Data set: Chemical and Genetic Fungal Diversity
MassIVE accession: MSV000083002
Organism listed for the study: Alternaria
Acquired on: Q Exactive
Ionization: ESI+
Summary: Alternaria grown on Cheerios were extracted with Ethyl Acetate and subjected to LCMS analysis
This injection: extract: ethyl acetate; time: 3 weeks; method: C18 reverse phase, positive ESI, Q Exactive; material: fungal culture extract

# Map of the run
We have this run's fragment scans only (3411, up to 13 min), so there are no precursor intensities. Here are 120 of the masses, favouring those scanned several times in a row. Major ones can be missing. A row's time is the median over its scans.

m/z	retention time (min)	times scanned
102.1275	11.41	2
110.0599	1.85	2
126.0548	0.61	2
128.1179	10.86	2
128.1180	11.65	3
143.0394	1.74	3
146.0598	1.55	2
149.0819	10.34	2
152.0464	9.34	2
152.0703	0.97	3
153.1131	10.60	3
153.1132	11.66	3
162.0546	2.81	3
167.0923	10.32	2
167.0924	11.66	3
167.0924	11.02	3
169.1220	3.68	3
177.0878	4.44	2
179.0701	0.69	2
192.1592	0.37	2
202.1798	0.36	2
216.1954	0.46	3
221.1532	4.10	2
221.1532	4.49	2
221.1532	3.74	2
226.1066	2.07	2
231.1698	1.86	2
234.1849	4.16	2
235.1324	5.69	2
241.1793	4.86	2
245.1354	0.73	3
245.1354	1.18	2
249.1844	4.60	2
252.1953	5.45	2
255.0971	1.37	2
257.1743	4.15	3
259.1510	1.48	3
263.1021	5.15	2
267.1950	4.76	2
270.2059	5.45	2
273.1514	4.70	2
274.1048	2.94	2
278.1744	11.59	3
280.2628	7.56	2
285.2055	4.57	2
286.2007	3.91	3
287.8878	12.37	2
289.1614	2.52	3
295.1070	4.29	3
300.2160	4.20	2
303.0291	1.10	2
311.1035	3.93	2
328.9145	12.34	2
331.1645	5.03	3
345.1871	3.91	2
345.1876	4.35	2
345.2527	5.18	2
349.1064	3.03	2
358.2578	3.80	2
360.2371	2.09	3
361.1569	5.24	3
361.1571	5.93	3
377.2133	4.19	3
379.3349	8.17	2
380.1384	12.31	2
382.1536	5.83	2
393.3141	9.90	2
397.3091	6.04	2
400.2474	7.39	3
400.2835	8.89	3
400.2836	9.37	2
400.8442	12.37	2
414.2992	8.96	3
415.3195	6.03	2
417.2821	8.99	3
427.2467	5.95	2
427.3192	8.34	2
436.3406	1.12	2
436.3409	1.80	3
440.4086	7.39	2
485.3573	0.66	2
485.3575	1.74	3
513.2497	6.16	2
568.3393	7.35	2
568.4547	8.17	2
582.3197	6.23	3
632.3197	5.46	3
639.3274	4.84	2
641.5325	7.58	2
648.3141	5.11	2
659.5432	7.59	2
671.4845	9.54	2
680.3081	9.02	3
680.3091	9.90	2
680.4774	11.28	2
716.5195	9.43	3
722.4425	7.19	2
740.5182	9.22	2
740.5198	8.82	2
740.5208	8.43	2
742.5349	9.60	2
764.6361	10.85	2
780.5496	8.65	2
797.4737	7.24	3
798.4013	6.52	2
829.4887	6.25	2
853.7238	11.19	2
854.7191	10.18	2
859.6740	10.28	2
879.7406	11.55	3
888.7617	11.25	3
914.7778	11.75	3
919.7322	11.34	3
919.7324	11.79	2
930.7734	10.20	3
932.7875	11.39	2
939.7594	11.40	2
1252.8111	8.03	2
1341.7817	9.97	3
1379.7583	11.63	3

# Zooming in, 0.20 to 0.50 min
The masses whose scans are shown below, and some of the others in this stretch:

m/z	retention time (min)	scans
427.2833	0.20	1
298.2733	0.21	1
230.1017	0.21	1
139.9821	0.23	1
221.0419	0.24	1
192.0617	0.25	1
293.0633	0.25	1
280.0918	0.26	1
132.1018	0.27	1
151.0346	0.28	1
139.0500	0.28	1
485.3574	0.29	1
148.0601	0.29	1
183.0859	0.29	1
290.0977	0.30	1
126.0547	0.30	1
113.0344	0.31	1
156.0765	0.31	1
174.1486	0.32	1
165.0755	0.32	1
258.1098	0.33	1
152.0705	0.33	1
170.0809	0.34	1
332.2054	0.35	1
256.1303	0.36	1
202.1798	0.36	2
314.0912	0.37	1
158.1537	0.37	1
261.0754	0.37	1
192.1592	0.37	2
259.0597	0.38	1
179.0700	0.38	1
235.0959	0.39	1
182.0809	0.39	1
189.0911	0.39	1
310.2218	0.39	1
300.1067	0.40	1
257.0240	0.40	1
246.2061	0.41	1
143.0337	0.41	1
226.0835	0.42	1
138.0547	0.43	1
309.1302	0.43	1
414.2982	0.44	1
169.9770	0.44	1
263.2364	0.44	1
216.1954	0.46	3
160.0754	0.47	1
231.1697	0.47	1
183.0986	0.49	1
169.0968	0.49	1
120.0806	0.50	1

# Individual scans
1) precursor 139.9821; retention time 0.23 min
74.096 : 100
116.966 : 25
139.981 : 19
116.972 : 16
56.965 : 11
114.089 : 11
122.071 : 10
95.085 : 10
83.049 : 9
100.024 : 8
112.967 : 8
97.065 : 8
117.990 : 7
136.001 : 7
Likely inorganic or metal-containing ion. This scan alone may not settle the call.

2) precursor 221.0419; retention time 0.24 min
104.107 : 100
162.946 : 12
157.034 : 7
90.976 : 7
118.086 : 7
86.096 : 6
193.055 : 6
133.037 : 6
Tentative composition C6H14KO6+. Another ion of the same compound would help confirm this. Much of the strong signal is not assigned to this ion.

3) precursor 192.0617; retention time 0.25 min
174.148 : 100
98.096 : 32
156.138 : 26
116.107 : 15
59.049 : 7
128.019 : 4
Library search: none. No confident formula. By mass alone: 59.049 C3H7O+.

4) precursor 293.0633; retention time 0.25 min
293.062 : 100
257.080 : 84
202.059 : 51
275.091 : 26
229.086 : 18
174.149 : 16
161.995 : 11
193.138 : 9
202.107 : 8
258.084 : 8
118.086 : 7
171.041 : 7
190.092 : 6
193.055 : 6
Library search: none. No confident formula. By mass alone: 118.086 C5H12NO2+.

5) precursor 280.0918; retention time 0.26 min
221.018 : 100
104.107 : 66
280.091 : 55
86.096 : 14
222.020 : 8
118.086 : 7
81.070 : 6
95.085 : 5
Glycero-3-phosphocholine, C[N+](C)(C)CCOP(=O)([O-])OCC(O)CO; C8H20NO6P, [M+Na]+. No standard was run. Likely class: Glycerophospholipids.
Ranked candidates for C8H20NO6P [M+Na]+:
0.94 Glycero-3-phosphocholine, C[N+](C)(C)CCOP(=O)([O-])OCC(O)CO
0.06 other
Assigned peaks:
m/z 280.091 C8H20NNaO6P+ (precursor)
m/z 221.018 C5H11NaO6P+ from *CCOP(=O)([O-])OCC(O)CO
m/z 118.086 C5H12NO2+
m/z 104.107 C5H14NO+ choline
m/z 95.085 C7H11+
m/z 86.096 C5H12N+
m/z 81.070 C6H9+

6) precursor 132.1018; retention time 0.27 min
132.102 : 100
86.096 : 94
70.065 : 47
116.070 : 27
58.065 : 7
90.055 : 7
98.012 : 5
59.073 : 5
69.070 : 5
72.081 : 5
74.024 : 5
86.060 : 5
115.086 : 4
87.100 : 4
[M+H]+ of C6H13NO2; a weak lead is Leucine, CC(C)CC(N)C(=O)O or something close to it. Likely class: Carboxylic acids and derivatives.
Assigned peaks:
m/z 132.102 C6H14NO2+ (precursor)
m/z 116.070 C5H10NO2+ (CH4 lost)
m/z 90.055 C3H8NO2+ (C3H6 lost)
m/z 86.096 C5H12N+ (CH2O2 lost)
m/z 86.060 C4H8NO+ (C2H6O lost)
m/z 74.024 C2H4NO2+ (C4H10 lost)
m/z 72.081 C4H10N+ (C2H4O2 lost)
m/z 70.065 C4H8N+ (C2H6O2 lost)
m/z 69.070 C5H9+ (CH5NO2 lost)
m/z 58.065 C3H8N+ (C3H6O2 lost)

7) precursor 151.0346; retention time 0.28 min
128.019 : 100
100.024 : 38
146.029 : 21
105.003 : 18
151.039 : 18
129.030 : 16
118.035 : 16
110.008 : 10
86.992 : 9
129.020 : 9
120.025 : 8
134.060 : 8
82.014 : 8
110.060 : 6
Likely magnesium adduct ion: MgC5H7N2O2+.

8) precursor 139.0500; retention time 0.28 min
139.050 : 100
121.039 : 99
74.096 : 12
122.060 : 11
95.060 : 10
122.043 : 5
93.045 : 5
Neutral formula C6H6N2O2 ([M+H]+); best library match Urocanic acid, SMILES O=C(O)C=Cc1c[nH]cn1. (Organoheterocyclic compounds > Azoles).
Assigned peaks:
m/z 139.050 C6H7N2O2+ (precursor)
m/z 121.039 C6H5N2O+ (H2O lost)
m/z 95.060 C5H7N2+ (CO2 lost)
m/z 93.045 C5H5N2+ (CH2O2 lost)

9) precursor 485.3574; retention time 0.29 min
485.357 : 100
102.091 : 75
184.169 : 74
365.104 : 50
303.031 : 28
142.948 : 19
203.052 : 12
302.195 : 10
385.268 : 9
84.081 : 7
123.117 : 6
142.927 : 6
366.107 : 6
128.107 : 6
Likely formula C26H48N2O6 ([M+H]+, ion C26H49N2O6+). This scan alone may not settle the call.
Ranked candidates for C26H48N2O6 [M+H]+:
0.44 CC1(C)CC(OC(=O)CCC(=O)OC2CC(C)(C)N(CCO)C(C)(C)C2)CC(C)(C)N1CCO
0.05 CCON1C(C)(C)CC(OC(=O)CCC(=O)OC2CC(C)(C)N(OCC)C(C)(C)C2)CC1(C)C
0.51 other
Assigned peaks:
m/z 485.357 C26H49N2O6+ (precursor)
m/z 385.268 C20H37N2O5+
m/z 302.195 C15H28NO5+
m/z 184.169 C11H22NO+
m/z 128.107 C7H14NO+
m/z 123.117 C9H15+
m/z 102.091 C5H12NO+
m/z 84.081 C5H10N+

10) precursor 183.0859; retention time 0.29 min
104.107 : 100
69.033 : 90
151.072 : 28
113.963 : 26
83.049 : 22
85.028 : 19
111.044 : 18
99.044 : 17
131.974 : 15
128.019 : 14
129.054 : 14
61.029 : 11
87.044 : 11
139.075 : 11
The ion is C6H15O6+.
Assigned peaks:
m/z 129.054 C6H9O3+ (3 H2O lost)
m/z 111.044 C6H7O2+
m/z 99.044 C5H7O2+
m/z 87.044 C4H7O2+
m/z 85.028 C4H5O2+
m/z 83.049 C5H7O+
m/z 69.033 C4H5O+
m/z 61.029 C2H5O2+

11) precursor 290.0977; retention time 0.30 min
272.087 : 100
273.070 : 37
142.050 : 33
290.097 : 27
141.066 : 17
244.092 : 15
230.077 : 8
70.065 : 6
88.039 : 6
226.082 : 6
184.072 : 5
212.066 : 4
The ion is C10H16N3O7+.
Assigned peaks:
m/z 290.097 C10H16N3O7+ (precursor)
m/z 272.087 C10H14N3O6+ (H2O lost)
m/z 244.092 C9H14N3O5+ (CH2O2 lost)
m/z 230.077 C8H12N3O5+ (C2H4O2 lost)
m/z 226.082 C9H12N3O4+ (CH2O2 + H2O lost)
m/z 212.066 C8H10N3O4+ (C2H6O3 lost)
m/z 142.050 C6H8NO3+
m/z 141.066 C6H9N2O2+
m/z 88.039 C3H6NO2+
m/z 70.065 C4H8N+

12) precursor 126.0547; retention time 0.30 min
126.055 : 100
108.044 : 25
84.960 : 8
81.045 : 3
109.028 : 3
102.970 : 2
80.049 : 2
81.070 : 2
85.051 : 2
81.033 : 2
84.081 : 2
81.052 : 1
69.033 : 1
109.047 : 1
Likely formula C6H7NO2 ([M+H]+, ion C6H8NO2+). This scan alone may not settle the call.
Assigned peaks:
m/z 126.055 C6H8NO2+ (precursor)
m/z 109.028 C6H5O2+ (NH3 lost)
m/z 108.044 C6H6NO+ (H2O lost)
m/z 81.033 C5H5O+ (CH3NO lost)
m/z 80.049 C5H6N+ (CH2O2 lost)
m/z 69.033 C4H5O+ (C2H3NO lost)

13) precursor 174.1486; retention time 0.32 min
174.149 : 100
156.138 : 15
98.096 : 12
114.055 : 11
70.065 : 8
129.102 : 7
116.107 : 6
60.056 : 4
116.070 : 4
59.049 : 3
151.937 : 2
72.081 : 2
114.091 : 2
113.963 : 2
The ion is C9H20NO2+.
Assigned peaks:
m/z 174.149 C9H20NO2+ (precursor)
m/z 156.138 C9H18NO+ (H2O lost)
m/z 116.107 C6H14NO+ (C3H6O lost)
m/z 116.070 C5H10NO2+ (C4H10 lost)
m/z 114.091 C6H12NO+ (C3H8O lost)
m/z 98.096 C6H12N+ (C3H8O2 lost)
m/z 72.081 C4H10N+
m/z 70.065 C4H8N+
m/z 59.049 C3H7O+

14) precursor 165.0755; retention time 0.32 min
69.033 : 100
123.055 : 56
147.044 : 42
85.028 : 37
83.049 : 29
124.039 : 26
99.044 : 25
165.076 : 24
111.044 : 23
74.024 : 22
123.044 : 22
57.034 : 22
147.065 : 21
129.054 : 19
The ion is C6H13O5+.
Ranked candidates:
0.09 Mannitol, OCC(O)C(O)C(O)C(O)CO as [M+H-H2O]+
0.09 1,5-anhydro-glucitol, OCC1OCC(O)C(O)C1O as [M+H]+
0.07 2-[(1R)-1,2-dihydroxyethyl]oxolane-3,4-diol, OCC(O)C1OCC(O)C1O as [M+H]+
0.05 3,4,5-trihydroxy-2-(hydroxymethyl)pentanal, O=CC(CO)C(O)C(O)CO as [M+H]+
0.70 other
Assigned peaks:
m/z 165.076 C6H13O5+ (precursor)
m/z 147.065 C6H11O4+ (H2O lost)
m/z 129.054 C6H9O3+ (2 H2O lost)
m/z 111.044 C6H7O2+ (3 H2O lost)
m/z 99.044 C5H7O2+
m/z 85.028 C4H5O2+
m/z 83.049 C5H7O+
m/z 69.033 C4H5O+
m/z 57.034 C3H5O+

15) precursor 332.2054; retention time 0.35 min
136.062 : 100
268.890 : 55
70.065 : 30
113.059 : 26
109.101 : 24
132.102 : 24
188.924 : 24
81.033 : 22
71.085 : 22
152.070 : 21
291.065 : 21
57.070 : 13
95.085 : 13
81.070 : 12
Tentative composition C16H30NO6+. This scan alone may not settle the call.

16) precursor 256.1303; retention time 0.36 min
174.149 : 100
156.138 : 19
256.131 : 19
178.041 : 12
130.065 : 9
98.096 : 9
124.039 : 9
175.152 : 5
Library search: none. No confident formula. By mass alone: 174.149 C9H20NO2+, 156.138 C9H18NO+, 130.065 C9H8N+, 124.039 C6H6NO2+, 98.096 C6H12N+.

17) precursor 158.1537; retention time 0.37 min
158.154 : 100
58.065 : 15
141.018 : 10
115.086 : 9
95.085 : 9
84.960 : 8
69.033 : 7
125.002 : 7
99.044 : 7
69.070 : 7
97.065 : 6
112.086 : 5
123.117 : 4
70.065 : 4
Tentative composition C9H20NO+.

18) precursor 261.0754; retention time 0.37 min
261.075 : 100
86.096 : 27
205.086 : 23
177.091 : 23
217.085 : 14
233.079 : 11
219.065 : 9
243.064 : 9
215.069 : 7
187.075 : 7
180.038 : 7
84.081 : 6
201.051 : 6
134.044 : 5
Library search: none. No confident formula. Precursor loses C2H2O to 219.065, CO2 to 217.085, CH2O2 to 215.069, C2H2O3 to 187.075. By mass alone: 86.096 C5H12N+, 84.081 C5H10N+. Possible markers: 86.096 (leucine or isoleucine immonium), 84.081 (lysine or pipecolate immonium).

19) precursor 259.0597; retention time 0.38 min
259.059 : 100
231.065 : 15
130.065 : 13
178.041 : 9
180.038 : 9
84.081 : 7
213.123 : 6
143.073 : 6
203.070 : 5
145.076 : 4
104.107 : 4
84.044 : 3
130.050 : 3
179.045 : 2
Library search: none. No confident formula. Precursor loses CO to 231.065. By mass alone: 130.050 C5H8NO3+, 104.107 C5H14NO+, 84.081 C5H10N+, 84.044 C4H6NO+. Possible markers: 104.107 (choline), 84.081 (lysine or pipecolate immonium), 84.044 (glutamate or glutamine fragment).

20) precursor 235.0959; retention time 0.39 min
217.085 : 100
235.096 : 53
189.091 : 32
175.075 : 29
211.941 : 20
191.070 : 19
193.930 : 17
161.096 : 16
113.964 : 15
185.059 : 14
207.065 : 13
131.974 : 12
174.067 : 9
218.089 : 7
Likely formula C13H14O4 ([M+H]+, ion C13H15O4+).
Assigned peaks:
m/z 235.096 C13H15O4+ (precursor)
m/z 217.085 C13H13O3+ (H2O lost)
m/z 207.065 C11H11O4+ (C2H4 lost)
m/z 191.070 C11H11O3+ (C2H4O lost)
m/z 189.091 C12H13O2+ (CH2O2 lost)
m/z 185.059 C12H9O2+
m/z 175.075 C11H11O2+ (C2H4O2 lost)
m/z 161.096 C11H13O+ (C2H2O3 lost)

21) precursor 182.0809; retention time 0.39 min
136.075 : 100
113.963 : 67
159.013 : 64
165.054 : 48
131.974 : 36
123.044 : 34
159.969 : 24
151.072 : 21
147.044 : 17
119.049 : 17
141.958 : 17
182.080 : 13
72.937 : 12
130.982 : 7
Tyrosine, NC(Cc1ccc(O)cc1)C(=O)O; C9H11NO3, [M+H]+. No standard was run. Much of the strong signal is not assigned to this ion.

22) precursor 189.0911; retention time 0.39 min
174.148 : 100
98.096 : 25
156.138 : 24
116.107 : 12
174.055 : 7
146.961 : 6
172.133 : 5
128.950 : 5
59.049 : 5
Tentative composition C12H13O2+. This scan alone may not settle the call. Much of the strong signal is not assigned to this ion.

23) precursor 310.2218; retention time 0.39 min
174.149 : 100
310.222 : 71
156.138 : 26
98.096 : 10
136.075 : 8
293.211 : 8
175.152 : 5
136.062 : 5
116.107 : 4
Tentative composition C14H32NO6+.
Assigned peaks:
m/z 310.222 C14H32NO6+ (precursor)
m/z 174.149 C9H20NO2+
m/z 156.138 C9H18NO+
m/z 136.075 C8H10NO+
m/z 116.107 C6H14NO+
m/z 98.096 C6H12N+

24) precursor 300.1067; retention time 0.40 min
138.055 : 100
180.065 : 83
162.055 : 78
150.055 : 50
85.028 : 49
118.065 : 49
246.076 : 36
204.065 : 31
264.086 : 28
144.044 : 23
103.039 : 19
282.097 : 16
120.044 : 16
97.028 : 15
[M+H]+ of C13H17NO7; a weak lead is N-(4-carboxyphenyl)hexopyranosylamine, O=C(O)c1ccc(NC2OC(CO)C(O)C(O)C2O)cc1 or something close to it. Likely class: Benzene and substituted derivatives.
Ranked candidates for C13H17NO7 [M+H]+:
0.11 N-(4-carboxyphenyl)hexopyranosylamine, O=C(O)c1ccc(NC2OC(CO)C(O)C(O)C2O)cc1
0.05 O=C(O)c1cccc(NC2OC(CO)C(O)C(O)C2O)c1
0.84 other
Assigned peaks:
m/z 282.097 C13H16NO6+ (H2O lost)
m/z 264.086 C13H14NO5+ (2 H2O lost)
m/z 246.076 C13H12NO4+ (3 H2O lost)
m/z 204.065 C11H10NO3+
m/z 180.065 C9H10NO3+
m/z 162.055 C9H8NO2+
m/z 150.055 C8H8NO2+
m/z 144.044 C9H6NO+
m/z 138.055 C7H8NO2+
m/z 120.044 C7H6NO+
m/z 118.065 C8H8N+
m/z 103.039 C4H7O3+
m/z 97.028 C5H5O2+
m/z 85.028 C4H5O2+

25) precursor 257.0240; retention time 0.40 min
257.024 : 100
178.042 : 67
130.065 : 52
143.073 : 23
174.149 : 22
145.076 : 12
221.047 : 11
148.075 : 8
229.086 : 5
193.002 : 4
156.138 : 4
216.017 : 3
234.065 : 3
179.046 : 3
Tentative composition C11H11Cl2N2O+.
Assigned peaks:
m/z 257.024 C11H11Cl2N2O+ (precursor)
m/z 221.047 C11H10ClN2O+ (HCl lost)
m/z 178.042 C10H9ClN+ (CH2ClNO lost)
m/z 148.075 C9H10NO+
m/z 145.076 C9H9N2+
m/z 143.073 C10H9N+•
m/z 130.065 C9H8N+

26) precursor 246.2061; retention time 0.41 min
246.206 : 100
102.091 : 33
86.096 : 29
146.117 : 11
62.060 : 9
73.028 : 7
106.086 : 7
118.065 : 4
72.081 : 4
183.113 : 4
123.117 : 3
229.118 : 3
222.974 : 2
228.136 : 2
Tentative composition C13H28NO3+.
Ranked candidates for C13H27NO3 [M+H]+:
0.07 CC1(C)CC(O)CC(C)(C)N1CCOCCO (in silico)
0.04 CC(C)(O)CON1C(C)(C)CC(O)CC1(C)C
0.89 other
Assigned peaks:
m/z 246.206 C13H28NO3+ (precursor)
m/z 146.117 C7H16NO2+
m/z 123.117 C9H15+
m/z 106.086 C4H12NO2+
m/z 102.091 C5H12NO+
m/z 86.096 C5H12N+
m/z 73.028 C3H5O2+
m/z 72.081 C4H10N+
m/z 62.060 C2H8NO+

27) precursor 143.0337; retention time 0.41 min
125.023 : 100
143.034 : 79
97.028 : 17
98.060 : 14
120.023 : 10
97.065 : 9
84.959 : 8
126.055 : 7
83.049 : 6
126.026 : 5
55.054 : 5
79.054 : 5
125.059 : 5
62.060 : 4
Likely formula C6H6O4 ([M+H]+, ion C6H7O4+).
Assigned peaks:
m/z 143.034 C6H7O4+ (precursor)
m/z 125.023 C6H5O3+ (H2O lost)
m/z 97.028 C5H5O2+ (CH2O2 lost)
m/z 55.054 C4H7+ (C2O4 lost)

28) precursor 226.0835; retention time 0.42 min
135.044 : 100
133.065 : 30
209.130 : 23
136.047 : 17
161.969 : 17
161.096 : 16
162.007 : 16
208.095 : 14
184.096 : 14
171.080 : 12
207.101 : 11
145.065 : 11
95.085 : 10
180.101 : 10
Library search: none. Tentative formulas, best first: C7H17NO5P+ 0.11. By mass alone: 95.085 C7H11+.

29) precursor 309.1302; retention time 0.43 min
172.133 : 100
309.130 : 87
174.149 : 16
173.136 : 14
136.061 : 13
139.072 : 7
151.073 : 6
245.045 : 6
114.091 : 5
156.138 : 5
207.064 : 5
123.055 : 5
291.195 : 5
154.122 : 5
The ion is C12H17N6O4+. This scan alone may not settle the call.

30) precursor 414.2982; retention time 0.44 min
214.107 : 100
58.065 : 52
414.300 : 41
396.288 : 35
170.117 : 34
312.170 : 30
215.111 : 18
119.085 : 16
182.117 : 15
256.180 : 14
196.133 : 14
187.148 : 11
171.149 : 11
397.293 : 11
Likely formula C26H39NO3 ([M+H]+, ion C26H40NO3+).

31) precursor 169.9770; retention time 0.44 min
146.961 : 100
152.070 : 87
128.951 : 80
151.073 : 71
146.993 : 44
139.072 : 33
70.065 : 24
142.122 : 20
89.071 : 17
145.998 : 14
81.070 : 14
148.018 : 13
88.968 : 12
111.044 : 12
Likely iron adduct ion: FeC4H6N2O2+. This scan alone may not settle the call.

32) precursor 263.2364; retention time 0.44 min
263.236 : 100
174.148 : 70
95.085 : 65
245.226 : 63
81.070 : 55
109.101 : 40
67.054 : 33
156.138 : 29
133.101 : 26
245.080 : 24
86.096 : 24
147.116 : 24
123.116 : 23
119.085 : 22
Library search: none. No confident formula. Precursor loses H2O to 245.226. By mass alone: 147.116 C11H15+, 133.101 C10H13+, 123.116 C9H15+, 119.085 C9H11+, 109.101 C8H13+, 95.085 C7H11+, 81.070 C6H9+, 67.054 C5H7+.

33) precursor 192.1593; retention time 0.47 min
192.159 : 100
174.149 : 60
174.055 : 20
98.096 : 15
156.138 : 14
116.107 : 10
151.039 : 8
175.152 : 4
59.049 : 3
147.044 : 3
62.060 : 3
[M+H]+ of C9H21NO3; a weak lead is Triisopropanolamine, CC(O)CN(CC(C)O)CC(C)O or something close to it.
Ranked candidates for C9H21NO3 [M+H]+:
0.49 Triisopropanolamine, CC(O)CN(CC(C)O)CC(C)O
0.05 1-[2-hydroxypropan-2-yl(1-hydroxypropyl)amino]propan-1-ol, CCC(O)N(C(O)CC)C(C)(C)O
0.46 other
Assigned peaks:
m/z 192.159 C9H22NO3+ (precursor)
m/z 174.149 C9H20NO2+ (H2O lost)
m/z 156.138 C9H18NO+ (2 H2O lost)
m/z 116.107 C6H14NO+ (C3H8O2 lost)
m/z 98.096 C6H12N+
m/z 62.060 C2H8NO+
m/z 59.049 C3H7O+

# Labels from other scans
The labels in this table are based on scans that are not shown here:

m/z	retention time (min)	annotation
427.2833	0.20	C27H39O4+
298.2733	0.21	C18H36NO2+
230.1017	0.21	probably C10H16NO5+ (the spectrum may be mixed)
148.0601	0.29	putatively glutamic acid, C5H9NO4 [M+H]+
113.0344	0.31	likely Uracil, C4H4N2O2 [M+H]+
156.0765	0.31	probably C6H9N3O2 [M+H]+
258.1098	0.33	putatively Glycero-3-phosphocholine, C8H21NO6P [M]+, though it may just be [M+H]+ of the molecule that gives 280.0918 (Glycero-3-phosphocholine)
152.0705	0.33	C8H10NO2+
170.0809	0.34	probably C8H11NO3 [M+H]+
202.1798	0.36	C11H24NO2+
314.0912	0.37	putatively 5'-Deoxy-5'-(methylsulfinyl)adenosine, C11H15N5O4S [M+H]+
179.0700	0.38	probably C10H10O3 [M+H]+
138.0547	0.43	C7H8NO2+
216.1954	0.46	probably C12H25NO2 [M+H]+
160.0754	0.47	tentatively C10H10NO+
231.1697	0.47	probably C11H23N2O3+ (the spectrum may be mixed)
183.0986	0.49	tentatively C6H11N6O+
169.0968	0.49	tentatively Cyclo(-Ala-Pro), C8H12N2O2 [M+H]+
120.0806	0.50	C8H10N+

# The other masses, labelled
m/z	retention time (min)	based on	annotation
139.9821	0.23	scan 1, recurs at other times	probably an inorganic or metal-containing ion (perhaps background, or a peak's tail)
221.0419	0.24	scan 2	tentatively C6H14KO6+ (the spectrum may be mixed)
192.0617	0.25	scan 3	unassigned
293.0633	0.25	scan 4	unassigned
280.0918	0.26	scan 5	Glycero-3-phosphocholine, C8H20NO6P [M+Na]+
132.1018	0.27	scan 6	tentatively Leucine or an isomer, C6H13NO2 [M+H]+
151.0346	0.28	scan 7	probably a magnesium adduct ion
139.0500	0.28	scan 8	putatively Urocanic acid, C6H6N2O2 [M+H]+
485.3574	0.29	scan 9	probably C26H48N2O6 [M+H]+
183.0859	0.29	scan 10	C6H15O6+
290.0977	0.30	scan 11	C10H16N3O7+
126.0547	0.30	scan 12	probably C6H7NO2 [M+H]+
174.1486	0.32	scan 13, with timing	probably [M+H-H2O]+ of the molecule that gives 192.1592 (tentatively Triisopropanolamine or an isomer), usually a lab contaminant
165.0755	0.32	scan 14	C6H13O5+
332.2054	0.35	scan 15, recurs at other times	tentatively C16H30NO6+ (perhaps background, or a peak's tail)
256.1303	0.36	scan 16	unassigned
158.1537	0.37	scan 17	tentatively C9H20NO+
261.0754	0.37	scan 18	unassigned
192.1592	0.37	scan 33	tentatively Triisopropanolamine or an isomer, C9H21NO3 [M+H]+, usually a lab contaminant
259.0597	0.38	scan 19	unassigned
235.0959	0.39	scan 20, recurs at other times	probably C13H14O4 [M+H]+ (perhaps background, or a peak's tail)
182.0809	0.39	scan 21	likely Tyrosine, C9H11NO3 [M+H]+ (the spectrum may be mixed)
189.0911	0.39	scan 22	tentatively C12H13O2+ (the spectrum may be mixed)
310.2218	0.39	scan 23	tentatively C14H32NO6+
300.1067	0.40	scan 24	tentatively N-(4-carboxyphenyl)hexopyranosylamine or an isomer, C13H17NO7 [M+H]+
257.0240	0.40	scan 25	tentatively C11H11Cl2N2O+
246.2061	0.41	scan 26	tentatively C13H28NO3+
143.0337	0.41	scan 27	probably C6H6O4 [M+H]+
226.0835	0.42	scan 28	unassigned
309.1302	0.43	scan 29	probably C12H17N6O4+
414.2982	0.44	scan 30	probably C26H39NO3 [M+H]+
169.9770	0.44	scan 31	probably an iron adduct ion
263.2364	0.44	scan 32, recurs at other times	unassigned (perhaps background, or a peak's tail)

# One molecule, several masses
- At 0.37 min, 2 masses probably come from one molecule, tentatively Triisopropanolamine or an isomer (C9H21NO3), usually a lab contaminant: 192.1592 [M+H]+ and 174.1486 [M+H-H2O]+.